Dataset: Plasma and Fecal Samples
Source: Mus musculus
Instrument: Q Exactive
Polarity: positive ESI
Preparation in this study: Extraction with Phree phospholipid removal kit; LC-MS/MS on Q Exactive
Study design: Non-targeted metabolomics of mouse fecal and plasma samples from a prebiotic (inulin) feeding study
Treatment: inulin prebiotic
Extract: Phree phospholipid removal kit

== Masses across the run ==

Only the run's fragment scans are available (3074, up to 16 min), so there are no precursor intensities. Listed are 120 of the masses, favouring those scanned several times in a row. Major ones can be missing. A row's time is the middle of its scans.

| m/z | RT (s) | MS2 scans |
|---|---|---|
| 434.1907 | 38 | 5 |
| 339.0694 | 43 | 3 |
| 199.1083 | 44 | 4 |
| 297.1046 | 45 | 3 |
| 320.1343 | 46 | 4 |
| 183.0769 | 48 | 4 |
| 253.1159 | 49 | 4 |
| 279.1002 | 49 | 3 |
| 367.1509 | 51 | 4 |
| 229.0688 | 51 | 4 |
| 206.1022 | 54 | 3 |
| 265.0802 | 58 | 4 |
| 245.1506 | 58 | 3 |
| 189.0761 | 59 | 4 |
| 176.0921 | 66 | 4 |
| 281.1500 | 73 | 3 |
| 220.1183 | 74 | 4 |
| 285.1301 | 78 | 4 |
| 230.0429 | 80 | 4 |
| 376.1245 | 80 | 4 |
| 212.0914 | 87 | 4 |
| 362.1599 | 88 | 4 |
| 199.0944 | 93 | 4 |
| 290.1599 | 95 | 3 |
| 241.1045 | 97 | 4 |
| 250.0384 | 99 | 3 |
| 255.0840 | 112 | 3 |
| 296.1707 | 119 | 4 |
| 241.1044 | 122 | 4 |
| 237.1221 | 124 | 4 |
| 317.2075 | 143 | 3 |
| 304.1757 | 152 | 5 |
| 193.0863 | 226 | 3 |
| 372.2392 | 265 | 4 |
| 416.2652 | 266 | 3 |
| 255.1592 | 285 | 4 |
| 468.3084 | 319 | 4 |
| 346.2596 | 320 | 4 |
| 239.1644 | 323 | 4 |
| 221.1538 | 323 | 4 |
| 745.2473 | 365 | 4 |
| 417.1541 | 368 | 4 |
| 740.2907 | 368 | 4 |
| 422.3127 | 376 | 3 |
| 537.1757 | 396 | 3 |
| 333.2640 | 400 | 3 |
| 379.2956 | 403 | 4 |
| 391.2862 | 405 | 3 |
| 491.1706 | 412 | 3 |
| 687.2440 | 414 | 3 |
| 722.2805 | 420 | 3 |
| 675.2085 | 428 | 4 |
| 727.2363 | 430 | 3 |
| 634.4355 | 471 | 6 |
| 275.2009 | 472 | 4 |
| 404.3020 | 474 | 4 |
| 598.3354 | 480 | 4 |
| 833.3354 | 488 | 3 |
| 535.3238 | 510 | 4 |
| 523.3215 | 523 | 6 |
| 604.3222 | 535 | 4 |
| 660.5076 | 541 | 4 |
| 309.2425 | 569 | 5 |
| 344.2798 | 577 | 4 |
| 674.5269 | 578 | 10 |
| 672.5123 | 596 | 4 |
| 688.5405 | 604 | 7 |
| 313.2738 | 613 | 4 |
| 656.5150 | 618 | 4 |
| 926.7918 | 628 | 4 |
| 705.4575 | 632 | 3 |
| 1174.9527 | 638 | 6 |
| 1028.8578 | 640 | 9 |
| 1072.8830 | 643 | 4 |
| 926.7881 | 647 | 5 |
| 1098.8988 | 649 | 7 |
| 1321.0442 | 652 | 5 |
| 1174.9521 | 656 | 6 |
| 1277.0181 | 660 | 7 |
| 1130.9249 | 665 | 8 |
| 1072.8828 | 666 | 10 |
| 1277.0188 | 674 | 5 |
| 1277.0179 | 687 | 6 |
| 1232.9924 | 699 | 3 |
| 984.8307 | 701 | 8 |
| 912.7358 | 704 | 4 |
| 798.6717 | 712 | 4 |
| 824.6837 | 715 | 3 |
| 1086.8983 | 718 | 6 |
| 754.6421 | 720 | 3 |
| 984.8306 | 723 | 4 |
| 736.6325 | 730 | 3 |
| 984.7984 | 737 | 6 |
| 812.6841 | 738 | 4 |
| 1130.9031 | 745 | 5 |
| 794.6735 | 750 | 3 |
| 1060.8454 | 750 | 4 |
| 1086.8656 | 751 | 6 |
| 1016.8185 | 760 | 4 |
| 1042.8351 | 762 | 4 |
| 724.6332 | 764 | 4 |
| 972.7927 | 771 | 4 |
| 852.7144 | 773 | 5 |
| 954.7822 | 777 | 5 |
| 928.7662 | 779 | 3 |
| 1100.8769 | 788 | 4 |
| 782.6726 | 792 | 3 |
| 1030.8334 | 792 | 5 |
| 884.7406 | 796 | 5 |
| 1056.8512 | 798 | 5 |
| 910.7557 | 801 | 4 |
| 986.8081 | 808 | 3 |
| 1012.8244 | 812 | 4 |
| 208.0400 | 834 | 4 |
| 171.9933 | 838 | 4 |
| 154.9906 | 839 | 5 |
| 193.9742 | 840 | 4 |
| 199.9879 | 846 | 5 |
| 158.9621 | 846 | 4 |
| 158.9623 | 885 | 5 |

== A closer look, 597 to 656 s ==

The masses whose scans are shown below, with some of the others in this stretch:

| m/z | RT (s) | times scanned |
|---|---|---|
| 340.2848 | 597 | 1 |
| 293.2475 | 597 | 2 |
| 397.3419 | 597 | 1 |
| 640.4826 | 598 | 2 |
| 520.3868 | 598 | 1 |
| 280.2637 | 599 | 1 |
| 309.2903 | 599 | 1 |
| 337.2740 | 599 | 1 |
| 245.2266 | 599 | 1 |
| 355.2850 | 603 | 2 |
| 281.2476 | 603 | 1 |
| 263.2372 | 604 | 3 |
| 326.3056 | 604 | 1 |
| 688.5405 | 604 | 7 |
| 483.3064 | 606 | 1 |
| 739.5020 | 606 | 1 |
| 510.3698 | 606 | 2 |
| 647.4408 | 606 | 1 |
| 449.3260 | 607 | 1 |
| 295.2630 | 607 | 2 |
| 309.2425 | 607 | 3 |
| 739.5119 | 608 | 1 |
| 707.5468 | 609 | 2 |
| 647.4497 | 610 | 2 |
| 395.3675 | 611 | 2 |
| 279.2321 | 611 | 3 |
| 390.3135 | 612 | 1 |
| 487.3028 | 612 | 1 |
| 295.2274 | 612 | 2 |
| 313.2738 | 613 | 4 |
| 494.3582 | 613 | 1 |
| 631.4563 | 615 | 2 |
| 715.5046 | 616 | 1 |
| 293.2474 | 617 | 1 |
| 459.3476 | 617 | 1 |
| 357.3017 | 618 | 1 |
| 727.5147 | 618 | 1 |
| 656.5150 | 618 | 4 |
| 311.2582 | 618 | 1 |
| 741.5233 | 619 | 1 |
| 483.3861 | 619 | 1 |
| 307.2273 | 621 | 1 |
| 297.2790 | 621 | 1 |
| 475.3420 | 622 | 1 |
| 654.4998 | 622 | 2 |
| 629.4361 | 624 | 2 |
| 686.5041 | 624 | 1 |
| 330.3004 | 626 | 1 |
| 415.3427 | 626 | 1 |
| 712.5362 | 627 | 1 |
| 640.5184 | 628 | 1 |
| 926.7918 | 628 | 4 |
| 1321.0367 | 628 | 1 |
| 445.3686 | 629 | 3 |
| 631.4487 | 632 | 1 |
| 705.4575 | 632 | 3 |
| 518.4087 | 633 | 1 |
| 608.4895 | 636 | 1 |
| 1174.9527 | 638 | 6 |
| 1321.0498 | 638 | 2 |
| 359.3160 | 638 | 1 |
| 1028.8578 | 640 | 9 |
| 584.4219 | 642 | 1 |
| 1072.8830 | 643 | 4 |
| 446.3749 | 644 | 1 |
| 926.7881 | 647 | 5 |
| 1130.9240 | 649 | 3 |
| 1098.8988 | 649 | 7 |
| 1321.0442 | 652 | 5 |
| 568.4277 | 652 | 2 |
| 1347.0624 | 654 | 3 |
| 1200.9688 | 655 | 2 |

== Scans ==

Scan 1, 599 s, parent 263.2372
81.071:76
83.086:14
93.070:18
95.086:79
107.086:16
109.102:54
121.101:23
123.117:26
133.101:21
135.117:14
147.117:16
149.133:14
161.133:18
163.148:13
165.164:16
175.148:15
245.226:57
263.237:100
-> Composition C18H31O+; not identified further. Confidence 1.00.
Annotated peaks: 81.071 = C6H9+; 83.086 = C6H11+; 93.070 = C7H9+; 95.086 = C7H11+; 107.086 = C8H11+; 109.102 = C8H13+; 121.101 = C9H13+; 123.117 = C9H15+; 133.101 = C10H13+; 135.117 = C10H15+; 147.117 = C11H15+; 149.133 = C11H17+; 161.133 = C12H17+; 163.148 = C12H19+; 165.164 = C12H21+; 175.148 = C13H19+; 245.226 = C18H29+; 263.237 = precursor

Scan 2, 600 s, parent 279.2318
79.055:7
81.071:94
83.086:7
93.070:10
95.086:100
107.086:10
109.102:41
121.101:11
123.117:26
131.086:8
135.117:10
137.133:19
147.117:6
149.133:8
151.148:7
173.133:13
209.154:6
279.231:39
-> FA 18:3, C18H30O2, [M+H]+ (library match).
Annotated peaks: 79.055 = C6H7+; 81.071 = C6H9+; 83.086 = C6H11+; 93.070 = C7H9+; 95.086 = C7H11+; 107.086 = C8H11+; 109.102 = C8H13+; 121.101 = C9H13+; 123.117 = C9H15+; 131.086 = C10H11+; 135.117 = C10H15+; 137.133 = C10H17+; 147.117 = C11H15+; 149.133 = C11H17+; 151.148 = C11H19+; 209.154 = C13H21O2+; 279.231 = precursor

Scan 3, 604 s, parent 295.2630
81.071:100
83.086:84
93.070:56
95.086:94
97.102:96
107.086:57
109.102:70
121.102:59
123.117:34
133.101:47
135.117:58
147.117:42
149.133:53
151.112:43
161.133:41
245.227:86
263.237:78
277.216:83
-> Composition C19H35O2+; not identified further. Confidence 1.00.
Annotated peaks: 81.071 = C6H9+; 83.086 = C6H11+; 93.070 = C7H9+; 95.086 = C7H11+; 97.102 = C7H13+; 107.086 = C8H11+; 109.102 = C8H13+; 121.102 = C9H13+; 123.117 = C9H15+; 133.101 = C10H13+; 135.117 = C10H15+; 147.117 = C11H15+; 149.133 = C11H17+; 151.112 = C10H15O+; 161.133 = C12H17+; 245.227 = C18H29+; 263.237 = C18H31O+

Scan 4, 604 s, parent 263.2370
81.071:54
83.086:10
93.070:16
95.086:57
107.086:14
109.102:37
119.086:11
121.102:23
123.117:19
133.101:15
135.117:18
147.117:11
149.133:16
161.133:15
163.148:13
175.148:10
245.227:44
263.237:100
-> Composition C18H31O+; not identified further. Confidence 1.00. Likely class: Fatty Acyls. Possibly formed in the source.
Annotated peaks: 81.071 = C6H9+; 83.086 = C6H11+; 93.070 = C7H9+; 95.086 = C7H11+; 107.086 = C8H11+; 109.102 = C8H13+; 119.086 = C9H11+; 121.102 = C9H13+; 123.117 = C9H15+; 133.101 = C10H13+; 135.117 = C10H15+; 147.117 = C11H15+; 149.133 = C11H17+; 161.133 = C12H17+; 163.148 = C12H19+; 175.148 = C13H19+; 245.227 = C18H29+; 263.237 = precursor

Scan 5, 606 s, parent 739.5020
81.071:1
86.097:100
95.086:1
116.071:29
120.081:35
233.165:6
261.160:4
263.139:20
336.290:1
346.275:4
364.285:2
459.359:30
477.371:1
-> Likely formula C42H66N4O7 ([M+H]+, ion C42H67N4O7+). Confidence 0.92. Likely class: Carboxylic acids and derivatives.
Possible structures for C42H66N4O7 [M+H]+ (probability): 18% CCCCCC=CCC=CCCCCCCCC(=O)NC(C(=O)NC(C(=O)NC(Cc1ccccc1)C(=O)N1CCCC1C(=O)O)C(C)CC)C(C)O (in silico); 82% not listed
Annotated peaks: 86.097 = C5H12N+; 116.071 = C5H10NO2+; 120.081 = C8H10N+; 233.165 = C14H21N2O+; 263.139 = C14H19N2O3+; 346.275 = C22H36NO2+; 459.359 = C28H47N2O3+

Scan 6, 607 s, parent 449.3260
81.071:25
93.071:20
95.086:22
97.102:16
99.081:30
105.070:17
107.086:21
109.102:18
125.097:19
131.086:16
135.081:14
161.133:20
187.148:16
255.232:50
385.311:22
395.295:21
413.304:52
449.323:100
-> Neutral losses: 3 H2O to 395.295, CH2O2 + H2O to 385.311. Low-mass fragments fit 161.133 C12H17+, 135.081 C9H11O+, 131.086 C10H11+, 125.097 C8H13O+, 109.102 C8H13+, 107.086 C8H11+, 105.070 C8H9+, 99.081 C6H11O+, 97.102 C7H13+, 95.086 C7H11+, 93.071 C7H9+, 81.071 C6H9+. Formula: undetermined. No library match.

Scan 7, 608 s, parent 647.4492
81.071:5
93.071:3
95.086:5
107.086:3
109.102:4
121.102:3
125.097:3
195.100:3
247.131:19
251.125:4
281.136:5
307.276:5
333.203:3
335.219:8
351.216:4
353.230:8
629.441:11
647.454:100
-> Likely formula C36H64O8 ([M+Na]+, ion C36H64NaO8+). Confidence 0.91.
Annotated peaks: 81.071 = C6H9+; 93.071 = C7H9+; 95.086 = C7H11+; 107.086 = C8H11+; 109.102 = C8H13+; 121.102 = C9H13+; 125.097 = C8H13O+; 195.100 = C9H16NaO3+; 247.131 = C13H20NaO3+; 251.125 = C12H20NaO4+; 281.136 = C13H22NaO5+; 333.203 = C18H30NaO4+; 335.219 = C18H32NaO4+; 351.216 = C18H32NaO5+; 353.230 = C18H34NaO5+; 629.441 = C36H62NaO7+; 647.454 = precursor

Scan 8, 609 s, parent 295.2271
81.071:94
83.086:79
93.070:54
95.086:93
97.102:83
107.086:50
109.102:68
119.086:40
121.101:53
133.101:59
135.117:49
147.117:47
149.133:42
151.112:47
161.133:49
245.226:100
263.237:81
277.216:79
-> Composition C18H31O3+; not identified further. Confidence 0.99.
Annotated peaks: 81.071 = C6H9+; 83.086 = C6H11+; 93.070 = C7H9+; 95.086 = C7H11+; 97.102 = C7H13+; 107.086 = C8H11+; 109.102 = C8H13+; 119.086 = C9H11+; 121.101 = C9H13+; 133.101 = C10H13+; 135.117 = C10H15+; 147.117 = C11H15+; 149.133 = C11H17+; 151.112 = C10H15O+; 161.133 = C12H17+; 277.216 = C18H29O2+

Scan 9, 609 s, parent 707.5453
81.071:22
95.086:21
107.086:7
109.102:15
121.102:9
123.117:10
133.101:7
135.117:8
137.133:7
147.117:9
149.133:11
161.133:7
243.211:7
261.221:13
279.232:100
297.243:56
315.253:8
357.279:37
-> Ranked ion formulas (unconfirmed): C42H75O8+ 0.85. Top candidate: [M+H]+ of C42H74O8. Assuming C42H75O8+: assigned product ions: 357.279 C24H37O2+, 315.253 C18H35O4+, 297.243 C18H33O3+, 279.232 C18H31O2+, 261.221 C18H29O+, 243.211 C18H27+, 161.133 C12H17+, 149.133 C11H17+, 147.117 C11H15+, 137.133 C10H17+, 135.117 C10H15+, 133.101 C10H13+, 123.117 C9H15+, 121.102 C9H13+, 109.102 C8H13+, 107.086 C8H11+, 95.086 C7H11+, 81.071 C6H9+. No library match.

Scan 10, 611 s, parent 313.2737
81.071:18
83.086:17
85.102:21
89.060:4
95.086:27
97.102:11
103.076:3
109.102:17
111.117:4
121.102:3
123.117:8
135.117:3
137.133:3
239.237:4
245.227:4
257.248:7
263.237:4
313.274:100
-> Composition C19H37O3+; not identified further. Confidence 1.00.
Annotated peaks: 81.071 = C6H9+; 83.086 = C6H11+; 85.102 = C6H13+; 95.086 = C7H11+; 97.102 = C7H13+; 103.076 = C5H11O2+; 109.102 = C8H13+; 111.117 = C8H15+; 121.102 = C9H13+; 123.117 = C9H15+; 135.117 = C10H15+; 137.133 = C10H17+; 239.237 = C16H31O+; 245.227 = C18H29+; 257.248 = C16H33O2+; 263.237 = C18H31O+; 313.274 = precursor

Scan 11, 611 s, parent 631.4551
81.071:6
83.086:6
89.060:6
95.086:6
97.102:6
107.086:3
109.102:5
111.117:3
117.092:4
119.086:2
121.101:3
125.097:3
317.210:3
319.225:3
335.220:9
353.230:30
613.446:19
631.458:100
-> Likely formula C36H64O7 ([M+Na]+, ion C36H64NaO7+). Confidence 0.91.
Annotated peaks: 81.071 = C6H9+; 83.086 = C6H11+; 95.086 = C7H11+; 97.102 = C7H13+; 107.086 = C8H11+; 109.102 = C8H13+; 111.117 = C8H15+; 117.092 = C6H13O2+; 119.086 = C9H11+; 121.101 = C9H13+; 125.097 = C8H13O+; 317.210 = C18H30NaO3+; 319.225 = C18H32NaO3+; 335.220 = C18H32NaO4+; 353.230 = C18H34NaO5+; 613.446 = C36H62NaO6+; 631.458 = precursor

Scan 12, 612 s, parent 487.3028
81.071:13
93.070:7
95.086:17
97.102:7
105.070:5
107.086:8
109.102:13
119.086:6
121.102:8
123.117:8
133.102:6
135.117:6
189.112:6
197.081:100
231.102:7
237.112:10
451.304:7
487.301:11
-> Best ion formula, uncertain: C27H44NaO6+. This ion alone may not settle the call. Confidence 0.55.
Annotated peaks: 81.071 = C6H9+; 93.070 = C7H9+; 95.086 = C7H11+; 97.102 = C7H13+; 105.070 = C8H9+; 107.086 = C8H11+; 109.102 = C8H13+; 119.086 = C9H11+; 121.102 = C9H13+; 123.117 = C9H15+; 133.102 = C10H13+; 135.117 = C10H15+; 189.112 = C9H17O4+; 197.081 = C10H13O4+; 231.102 = C14H15O3+; 237.112 = C13H17O4+; 487.301 = precursor

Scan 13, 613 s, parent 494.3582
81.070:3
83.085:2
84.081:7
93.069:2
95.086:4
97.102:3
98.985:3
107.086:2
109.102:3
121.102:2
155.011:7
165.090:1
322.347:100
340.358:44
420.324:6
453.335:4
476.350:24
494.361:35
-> Tentative: LPE O-20:1 (C25H52NO6P, [M+H]+). Class: ether lysophosphatidylethanolamine.
Annotated peaks: 84.081 = C5H10N+; 155.011 = C3H8O5P+; 322.347 = C22H44N+; 340.358 = C22H46NO+; 494.361 = precursor

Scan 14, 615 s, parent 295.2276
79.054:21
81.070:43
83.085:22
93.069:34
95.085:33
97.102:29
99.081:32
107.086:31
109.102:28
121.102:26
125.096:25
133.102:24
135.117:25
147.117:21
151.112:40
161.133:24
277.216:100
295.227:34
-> Composition C18H31O3+; not identified further. Confidence 1.00. Likely class: Fatty Acyls.
Annotated peaks: 79.054 = C6H7+; 81.070 = C6H9+; 83.085 = C6H11+; 93.069 = C7H9+; 95.085 = C7H11+; 97.102 = C7H13+; 99.081 = C6H11O+; 107.086 = C8H11+; 109.102 = C8H13+; 121.102 = C9H13+; 125.096 = C8H13O+; 133.102 = C10H13+; 135.117 = C10H15+; 147.117 = C11H15+; 151.112 = C10H15O+; 161.133 = C12H17+; 277.216 = C18H29O2+; 295.227 = precursor

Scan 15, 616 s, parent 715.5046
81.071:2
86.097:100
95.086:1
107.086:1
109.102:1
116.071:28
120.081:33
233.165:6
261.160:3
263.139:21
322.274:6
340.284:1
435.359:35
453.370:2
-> Likely formula C40H66N4O7 ([M+H]+, ion C40H67N4O7+). Confidence 0.94. Likely class: Polypeptides.
Annotated peaks: 86.097 = C5H12N+; 116.071 = C5H10NO2+; 120.081 = C8H10N+; 233.165 = C14H21N2O+; 263.139 = C14H19N2O3+; 322.274 = C20H36NO2+; 435.359 = C26H47N2O3+

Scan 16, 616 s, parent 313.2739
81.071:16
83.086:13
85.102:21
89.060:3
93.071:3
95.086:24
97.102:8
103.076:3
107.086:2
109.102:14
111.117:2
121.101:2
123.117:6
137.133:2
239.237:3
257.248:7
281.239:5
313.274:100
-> Composition C19H37O3+; not identified further. Confidence 1.00.
Annotated peaks: 81.071 = C6H9+; 83.086 = C6H11+; 85.102 = C6H13+; 93.071 = C7H9+; 95.086 = C7H11+; 97.102 = C7H13+; 103.076 = C5H11O2+; 107.086 = C8H11+; 109.102 = C8H13+; 111.117 = C8H15+; 121.101 = C9H13+; 123.117 = C9H15+; 137.133 = C10H17+; 239.237 = C16H31O+; 257.248 = C16H33O2+; 313.274 = precursor

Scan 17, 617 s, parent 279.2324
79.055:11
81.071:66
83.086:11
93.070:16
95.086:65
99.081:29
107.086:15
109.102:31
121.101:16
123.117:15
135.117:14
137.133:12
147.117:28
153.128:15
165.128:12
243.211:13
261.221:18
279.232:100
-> Composition C18H31O2+; not identified further. Confidence 1.00. Likely class: Fatty Acyls. Possibly formed in the source.
Annotated peaks: 79.055 = C6H7+; 81.071 = C6H9+; 83.086 = C6H11+; 93.070 = C7H9+; 95.086 = C7H11+; 99.081 = C6H11O+; 107.086 = C8H11+; 109.102 = C8H13+; 121.101 = C9H13+; 123.117 = C9H15+; 135.117 = C10H15+; 137.133 = C10H17+; 147.117 = C11H15+; 153.128 = C10H17O+; 165.128 = C11H17O+; 243.211 = C18H27+; 261.221 = C18H29O+; 279.232 = precursor

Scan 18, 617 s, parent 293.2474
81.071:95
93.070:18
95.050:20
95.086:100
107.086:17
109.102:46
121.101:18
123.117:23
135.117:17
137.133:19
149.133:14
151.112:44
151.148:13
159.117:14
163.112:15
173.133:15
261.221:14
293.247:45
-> Likely formula C19H32O2 ([M+H]+, ion C19H33O2+). Confidence 0.93. Likely class: Fatty Acyls.
Annotated peaks: 81.071 = C6H9+; 93.070 = C7H9+; 95.050 = C6H7O+; 95.086 = C7H11+; 107.086 = C8H11+; 109.102 = C8H13+; 121.101 = C9H13+; 123.117 = C9H15+; 135.117 = C10H15+; 137.133 = C10H17+; 149.133 = C11H17+; 151.112 = C10H15O+; 151.148 = C11H19+; 159.117 = C12H15+; 163.112 = C11H15O+; 261.221 = C18H29O+; 293.247 = precursor

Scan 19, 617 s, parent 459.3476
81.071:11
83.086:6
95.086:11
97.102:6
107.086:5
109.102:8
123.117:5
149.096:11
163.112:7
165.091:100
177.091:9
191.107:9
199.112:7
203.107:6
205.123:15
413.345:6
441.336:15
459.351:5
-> Composition C29H47O4+; not identified further. Confidence 1.00. Likely class: Prenol lipids.
Annotated peaks: 81.071 = C6H9+; 83.086 = C6H11+; 95.086 = C7H11+; 97.102 = C7H13+; 107.086 = C8H11+; 109.102 = C8H13+; 123.117 = C9H15+; 149.096 = C10H13O+; 163.112 = C11H15O+; 165.091 = C10H13O2+; 177.091 = C11H13O2+; 191.107 = C12H15O2+; 199.112 = C14H15O+; 203.107 = C13H15O2+; 205.123 = C13H17O2+; 441.336 = C29H45O3+; 459.351 = precursor

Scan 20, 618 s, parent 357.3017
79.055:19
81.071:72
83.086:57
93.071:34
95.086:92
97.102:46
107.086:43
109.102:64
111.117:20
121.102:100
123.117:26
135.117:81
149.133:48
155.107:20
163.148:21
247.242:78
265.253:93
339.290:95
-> C21H40O4, seen as [M+H]+: MG 18:1.
Annotated peaks: 81.071 = C6H9+; 83.086 = C6H11+; 93.071 = C7H9+; 95.086 = C7H11+; 97.102 = C7H13+; 107.086 = C8H11+; 109.102 = C8H13+; 111.117 = C8H15+; 121.102 = C9H13+; 123.117 = C9H15+; 135.117 = C10H15+; 149.133 = C11H17+; 163.148 = C12H19+; 247.242 = C18H31+; 265.253 = C18H33O+; 339.290 = C21H39O3+

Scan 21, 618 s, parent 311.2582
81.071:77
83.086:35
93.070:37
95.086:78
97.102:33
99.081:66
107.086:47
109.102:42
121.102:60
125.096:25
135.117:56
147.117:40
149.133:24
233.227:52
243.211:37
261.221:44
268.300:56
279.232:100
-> A weak lead: FA 18:2;O methyl ester, C19H34O3, [M+H]+. Confidence 0.52.
Annotated peaks: 81.071 = C6H9+; 83.086 = C6H11+; 93.070 = C7H9+; 95.086 = C7H11+; 97.102 = C7H13+; 99.081 = C6H11O+; 107.086 = C8H11+; 109.102 = C8H13+; 121.102 = C9H13+; 125.096 = C8H13O+; 135.117 = C10H15+; 147.117 = C11H15+; 149.133 = C11H17+; 233.227 = C17H29+; 243.211 = C18H27+; 261.221 = C18H29O+; 279.232 = C18H31O2+

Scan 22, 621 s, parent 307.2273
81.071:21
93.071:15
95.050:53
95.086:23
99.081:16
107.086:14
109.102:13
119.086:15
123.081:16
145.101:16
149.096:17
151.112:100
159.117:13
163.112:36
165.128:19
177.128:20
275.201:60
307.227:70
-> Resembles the [M+H-H2O]+ spectrum of FA 18:3;O2 (m/z 293.2111); the precursor differs by +CH2. 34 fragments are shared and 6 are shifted. Ion formula C19H31O3+. Reads as one more CH2 (methylated form or homolog). The scaffold is a hypothesis.
Annotated peaks: 81.071 = C6H9+; 93.071 = C7H9+; 95.050 = C6H7O+; 95.086 = C7H11+; 99.081 = C6H11O+; 107.086 = C8H11+; 109.102 = C8H13+; 119.086 = C9H11+; 123.081 = C8H11O+; 145.101 = C11H13+; 149.096 = C10H13O+; 151.112 = C10H15O+; 159.117 = C12H15+; 163.112 = C11H15O+; 165.128 = C11H17O+; 177.128 = C12H17O+; 275.201 = C18H27O2+; 307.227 = precursor

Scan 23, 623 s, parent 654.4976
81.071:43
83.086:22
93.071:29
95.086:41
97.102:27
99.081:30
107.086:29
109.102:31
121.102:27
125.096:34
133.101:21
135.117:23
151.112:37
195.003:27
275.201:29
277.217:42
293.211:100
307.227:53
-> Likely formula C37H64O8 ([M+NH4]+, ion C37H68NO8+). Confidence 0.91.
Annotated peaks: 81.071 = C6H9+; 83.086 = C6H11+; 93.071 = C7H9+; 95.086 = C7H11+; 97.102 = C7H13+; 99.081 = C6H11O+; 107.086 = C8H11+; 109.102 = C8H13+; 121.102 = C9H13+; 125.096 = C8H13O+; 133.101 = C10H13+; 135.117 = C10H15+; 151.112 = C10H15O+; 275.201 = C18H27O2+; 277.217 = C18H29O2+; 293.211 = C18H29O3+; 307.227 = C19H31O3+

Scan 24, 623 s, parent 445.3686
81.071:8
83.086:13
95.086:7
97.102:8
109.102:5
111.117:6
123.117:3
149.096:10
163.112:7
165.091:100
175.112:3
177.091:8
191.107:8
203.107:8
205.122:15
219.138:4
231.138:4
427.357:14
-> Composition C29H49O3+; not identified further. Confidence 1.00. Likely class: Prenol lipids.
Annotated peaks: 81.071 = C6H9+; 83.086 = C6H11+; 95.086 = C7H11+; 97.102 = C7H13+; 109.102 = C8H13+; 111.117 = C8H15+; 149.096 = C10H13O+; 163.112 = C11H15O+; 165.091 = C10H13O2+; 177.091 = C11H13O2+; 191.107 = C12H15O2+; 203.107 = C13H15O2+; 205.122 = C13H17O2+; 427.357 = C29H47O2+

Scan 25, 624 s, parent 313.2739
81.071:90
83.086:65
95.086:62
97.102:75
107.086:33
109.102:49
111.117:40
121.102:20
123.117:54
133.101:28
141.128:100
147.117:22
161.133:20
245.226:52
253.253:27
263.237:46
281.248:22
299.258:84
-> Composition C19H37O3+; not identified further. Confidence 0.99. Likely class: Fatty Acyls.
Annotated peaks: 81.071 = C6H9+; 83.086 = C6H11+; 95.086 = C7H11+; 97.102 = C7H13+; 107.086 = C8H11+; 109.102 = C8H13+; 111.117 = C8H15+; 121.102 = C9H13+; 123.117 = C9H15+; 133.101 = C10H13+; 141.128 = C9H17O+; 147.117 = C11H15+; 161.133 = C12H17+; 245.226 = C18H29+; 253.253 = C17H33O+; 263.237 = C18H31O+; 281.248 = C18H33O2+; 299.258 = C18H35O3+

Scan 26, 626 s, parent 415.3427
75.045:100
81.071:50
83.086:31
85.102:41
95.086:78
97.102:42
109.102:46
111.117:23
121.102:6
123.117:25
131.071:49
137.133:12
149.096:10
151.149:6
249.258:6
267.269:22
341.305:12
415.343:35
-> Composition C24H47O5+; not identified further. Confidence 0.96.
Annotated peaks: 75.045 = C3H7O2+; 81.071 = C6H9+; 83.086 = C6H11+; 85.102 = C6H13+; 95.086 = C7H11+; 97.102 = C7H13+; 109.102 = C8H13+; 111.117 = C8H15+; 121.102 = C9H13+; 123.117 = C9H15+; 131.071 = C6H11O3+; 137.133 = C10H17+; 149.096 = C10H13O+; 151.149 = C11H19+; 249.258 = C18H33+; 267.269 = C18H35O+; 341.305 = C21H41O3+; 415.343 = precursor

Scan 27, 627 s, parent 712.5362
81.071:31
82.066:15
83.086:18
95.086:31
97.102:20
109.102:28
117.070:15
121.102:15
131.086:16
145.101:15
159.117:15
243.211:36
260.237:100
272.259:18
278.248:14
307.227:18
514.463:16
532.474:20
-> A weak lead: HexCer 34:3;O3, C40H73NO9, [M+H]+. Confidence 0.59.
Annotated peaks: 81.071 = C6H9+; 82.066 = C5H8N+; 83.086 = C6H11+; 95.086 = C7H11+; 97.102 = C7H13+; 109.102 = C8H13+; 117.070 = C9H9+; 121.102 = C9H13+; 131.086 = C10H11+; 145.101 = C11H13+; 159.117 = C12H15+; 243.211 = C18H27+; 260.237 = C18H30N+; 272.259 = C16H34NO2+; 278.248 = C18H32NO+; 307.227 = C19H31O3+; 514.463 = C34H60NO2+; 532.474 = C34H62NO3+

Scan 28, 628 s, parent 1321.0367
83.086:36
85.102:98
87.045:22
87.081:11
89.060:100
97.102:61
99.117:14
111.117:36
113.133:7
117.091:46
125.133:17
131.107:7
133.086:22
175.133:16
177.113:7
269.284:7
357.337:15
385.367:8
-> Low-mass fragments fit 133.086 C6H13O3+, 131.107 C7H15O2+, 125.133 C9H17+, 117.091 C6H13O2+, 113.133 C8H17+, 111.117 C8H15+, 99.117 C7H15+, 97.102 C7H13+, 89.060 C4H9O2+, 87.081 C5H11O+, 87.045 C4H7O2+, 85.102 C6H13+, 83.086 C6H11+. Formula: undetermined. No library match.

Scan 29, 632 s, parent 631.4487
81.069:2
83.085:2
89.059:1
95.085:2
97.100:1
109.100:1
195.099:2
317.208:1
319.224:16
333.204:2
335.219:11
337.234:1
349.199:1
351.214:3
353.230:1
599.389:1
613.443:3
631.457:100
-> Low-mass fragments fit 81.069 C6H9+. Formula: undetermined. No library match.

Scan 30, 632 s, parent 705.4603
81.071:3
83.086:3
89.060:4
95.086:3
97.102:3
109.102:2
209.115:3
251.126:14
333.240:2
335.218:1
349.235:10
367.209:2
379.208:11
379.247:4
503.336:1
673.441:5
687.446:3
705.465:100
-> Level 4: C36H58F2N8O4 | [M+H]+.
Annotated peaks: 81.071 = C6H9+; 83.086 = C6H11+; 95.086 = C7H11+; 97.102 = C7H13+; 109.102 = C8H13+; 673.441 = C35H55F2N8O3+; 705.465 = precursor

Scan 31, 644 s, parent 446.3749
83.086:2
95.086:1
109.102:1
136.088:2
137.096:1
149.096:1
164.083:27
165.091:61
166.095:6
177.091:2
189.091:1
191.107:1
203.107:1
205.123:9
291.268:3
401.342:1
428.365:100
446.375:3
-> Level 4: C27H47N3O2 | [M+H]+.
Annotated peaks: 164.083 = C10H12O2+•; 165.091 = C10H13O2+; 205.123 = C13H17O2+; 428.365 = C27H46N3O+; 446.375 = precursor

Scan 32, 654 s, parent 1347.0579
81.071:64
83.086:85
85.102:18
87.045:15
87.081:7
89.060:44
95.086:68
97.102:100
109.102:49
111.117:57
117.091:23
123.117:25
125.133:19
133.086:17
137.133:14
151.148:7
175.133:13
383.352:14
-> Likely formula C36H72O10 ([2M+NH4]+, ion C72H148NO20+). This ion alone may not settle the call. Confidence 0.82.
Annotated peaks: 81.071 = C6H9+; 83.086 = C6H11+; 85.102 = C6H13+; 87.045 = C4H7O2+; 87.081 = C5H11O+; 95.086 = C7H11+; 97.102 = C7H13+; 109.102 = C8H13+; 111.117 = C8H15+; 117.091 = C6H13O2+; 123.117 = C9H15+; 125.133 = C9H17+; 137.133 = C10H17+; 151.148 = C11H19+; 175.133 = C9H19O3+; 383.352 = C24H47O3+

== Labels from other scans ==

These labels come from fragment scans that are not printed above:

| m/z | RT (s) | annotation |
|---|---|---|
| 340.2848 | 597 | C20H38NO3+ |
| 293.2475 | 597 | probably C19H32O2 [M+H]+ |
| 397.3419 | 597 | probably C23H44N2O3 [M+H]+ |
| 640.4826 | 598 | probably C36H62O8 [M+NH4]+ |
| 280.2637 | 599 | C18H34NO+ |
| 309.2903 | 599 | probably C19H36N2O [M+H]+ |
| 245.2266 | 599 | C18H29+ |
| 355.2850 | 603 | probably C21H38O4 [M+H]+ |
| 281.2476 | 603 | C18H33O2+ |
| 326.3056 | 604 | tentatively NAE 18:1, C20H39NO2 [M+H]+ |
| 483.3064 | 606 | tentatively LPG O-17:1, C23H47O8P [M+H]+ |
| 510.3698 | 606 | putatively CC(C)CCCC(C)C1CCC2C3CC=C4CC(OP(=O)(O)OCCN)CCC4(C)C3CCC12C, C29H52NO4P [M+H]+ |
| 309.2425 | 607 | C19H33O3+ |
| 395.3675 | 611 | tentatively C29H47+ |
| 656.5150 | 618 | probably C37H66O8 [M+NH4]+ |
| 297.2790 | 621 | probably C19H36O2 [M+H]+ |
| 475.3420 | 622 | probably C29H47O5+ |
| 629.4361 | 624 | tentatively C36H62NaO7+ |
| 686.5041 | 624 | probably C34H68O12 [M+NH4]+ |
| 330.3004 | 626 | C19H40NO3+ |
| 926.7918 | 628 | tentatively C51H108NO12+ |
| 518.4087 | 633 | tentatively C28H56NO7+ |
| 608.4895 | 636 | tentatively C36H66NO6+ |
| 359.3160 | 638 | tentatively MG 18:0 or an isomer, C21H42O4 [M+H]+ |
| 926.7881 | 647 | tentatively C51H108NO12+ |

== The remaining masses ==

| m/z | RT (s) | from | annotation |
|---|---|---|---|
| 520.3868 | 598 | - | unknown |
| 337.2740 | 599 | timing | probably [M+H-H2O]+ of the molecule that gives 355.2850 (C21H38O4) |
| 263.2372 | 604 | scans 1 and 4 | C18H31O+ |
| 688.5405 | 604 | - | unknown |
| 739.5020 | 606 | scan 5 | probably C42H66N4O7 [M+H]+ |
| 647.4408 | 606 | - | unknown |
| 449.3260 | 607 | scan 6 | unknown |
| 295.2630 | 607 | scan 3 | C19H35O2+ |
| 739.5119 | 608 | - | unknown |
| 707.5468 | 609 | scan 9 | unknown |
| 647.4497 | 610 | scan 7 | probably C36H64O8 [M+Na]+ |
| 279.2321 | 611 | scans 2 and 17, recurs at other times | putatively FA 18:3, C18H30O2 [M+H]+ (perhaps background, or a peak's tail) |
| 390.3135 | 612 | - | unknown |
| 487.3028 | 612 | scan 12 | tentatively C27H44NaO6+ |
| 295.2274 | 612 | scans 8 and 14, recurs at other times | C18H31O3+ (perhaps background, or a peak's tail) |
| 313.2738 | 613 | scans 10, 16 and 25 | C19H37O3+ |
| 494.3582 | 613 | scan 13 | tentatively LPE O-20:1 or an isomer, C25H52NO6P [M+H]+ |
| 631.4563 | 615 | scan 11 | probably C36H64O7 [M+Na]+ |
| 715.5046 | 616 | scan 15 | probably C40H66N4O7 [M+H]+ |
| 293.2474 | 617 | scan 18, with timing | probably [M+H-H2O]+ of the molecule that gives 311.2582 (tentatively FA 18:2;O methyl ester) |
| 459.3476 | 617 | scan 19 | C29H47O4+ |
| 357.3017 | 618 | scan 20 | putatively MG 18:1, C21H40O4 [M+H]+ |
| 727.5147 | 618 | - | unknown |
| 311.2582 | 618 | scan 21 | tentatively FA 18:2;O methyl ester, C19H34O3 [M+H]+ |
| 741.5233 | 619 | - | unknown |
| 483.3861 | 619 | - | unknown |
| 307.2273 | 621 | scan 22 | C19H31O3+ |
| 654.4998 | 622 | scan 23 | probably C37H64O8 [M+NH4]+ |
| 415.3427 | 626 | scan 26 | C24H47O5+ |
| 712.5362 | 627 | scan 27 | tentatively HexCer 34:3;O3, C40H73NO9 [M+H]+ |
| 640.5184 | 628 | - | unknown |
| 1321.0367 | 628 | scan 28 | unknown |
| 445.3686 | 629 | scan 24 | C29H49O3+ |
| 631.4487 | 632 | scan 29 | unknown |
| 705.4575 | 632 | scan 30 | probably C36H58F2N8O4 [M+H]+ |
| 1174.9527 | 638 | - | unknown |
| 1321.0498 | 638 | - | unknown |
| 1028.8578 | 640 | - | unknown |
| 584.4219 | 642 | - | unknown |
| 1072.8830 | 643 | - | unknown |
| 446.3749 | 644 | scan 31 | probably C27H47N3O2 [M+H]+ |
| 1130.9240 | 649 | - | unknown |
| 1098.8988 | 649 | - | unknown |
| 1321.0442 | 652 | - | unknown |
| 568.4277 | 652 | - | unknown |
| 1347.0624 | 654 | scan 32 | probably C36H72O10 [2M+NH4]+ |
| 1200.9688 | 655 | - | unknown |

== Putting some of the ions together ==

- At 603 s, 2 masses probably come from one molecule, C21H38O4: 355.2850 [M+H]+ and 337.2740 [M+H-H2O]+.
- At 618 s, 2 masses probably come from one molecule, tentatively FA 18:2;O methyl ester (C19H34O3): 311.2582 [M+H]+ and 293.2474 [M+H-H2O]+.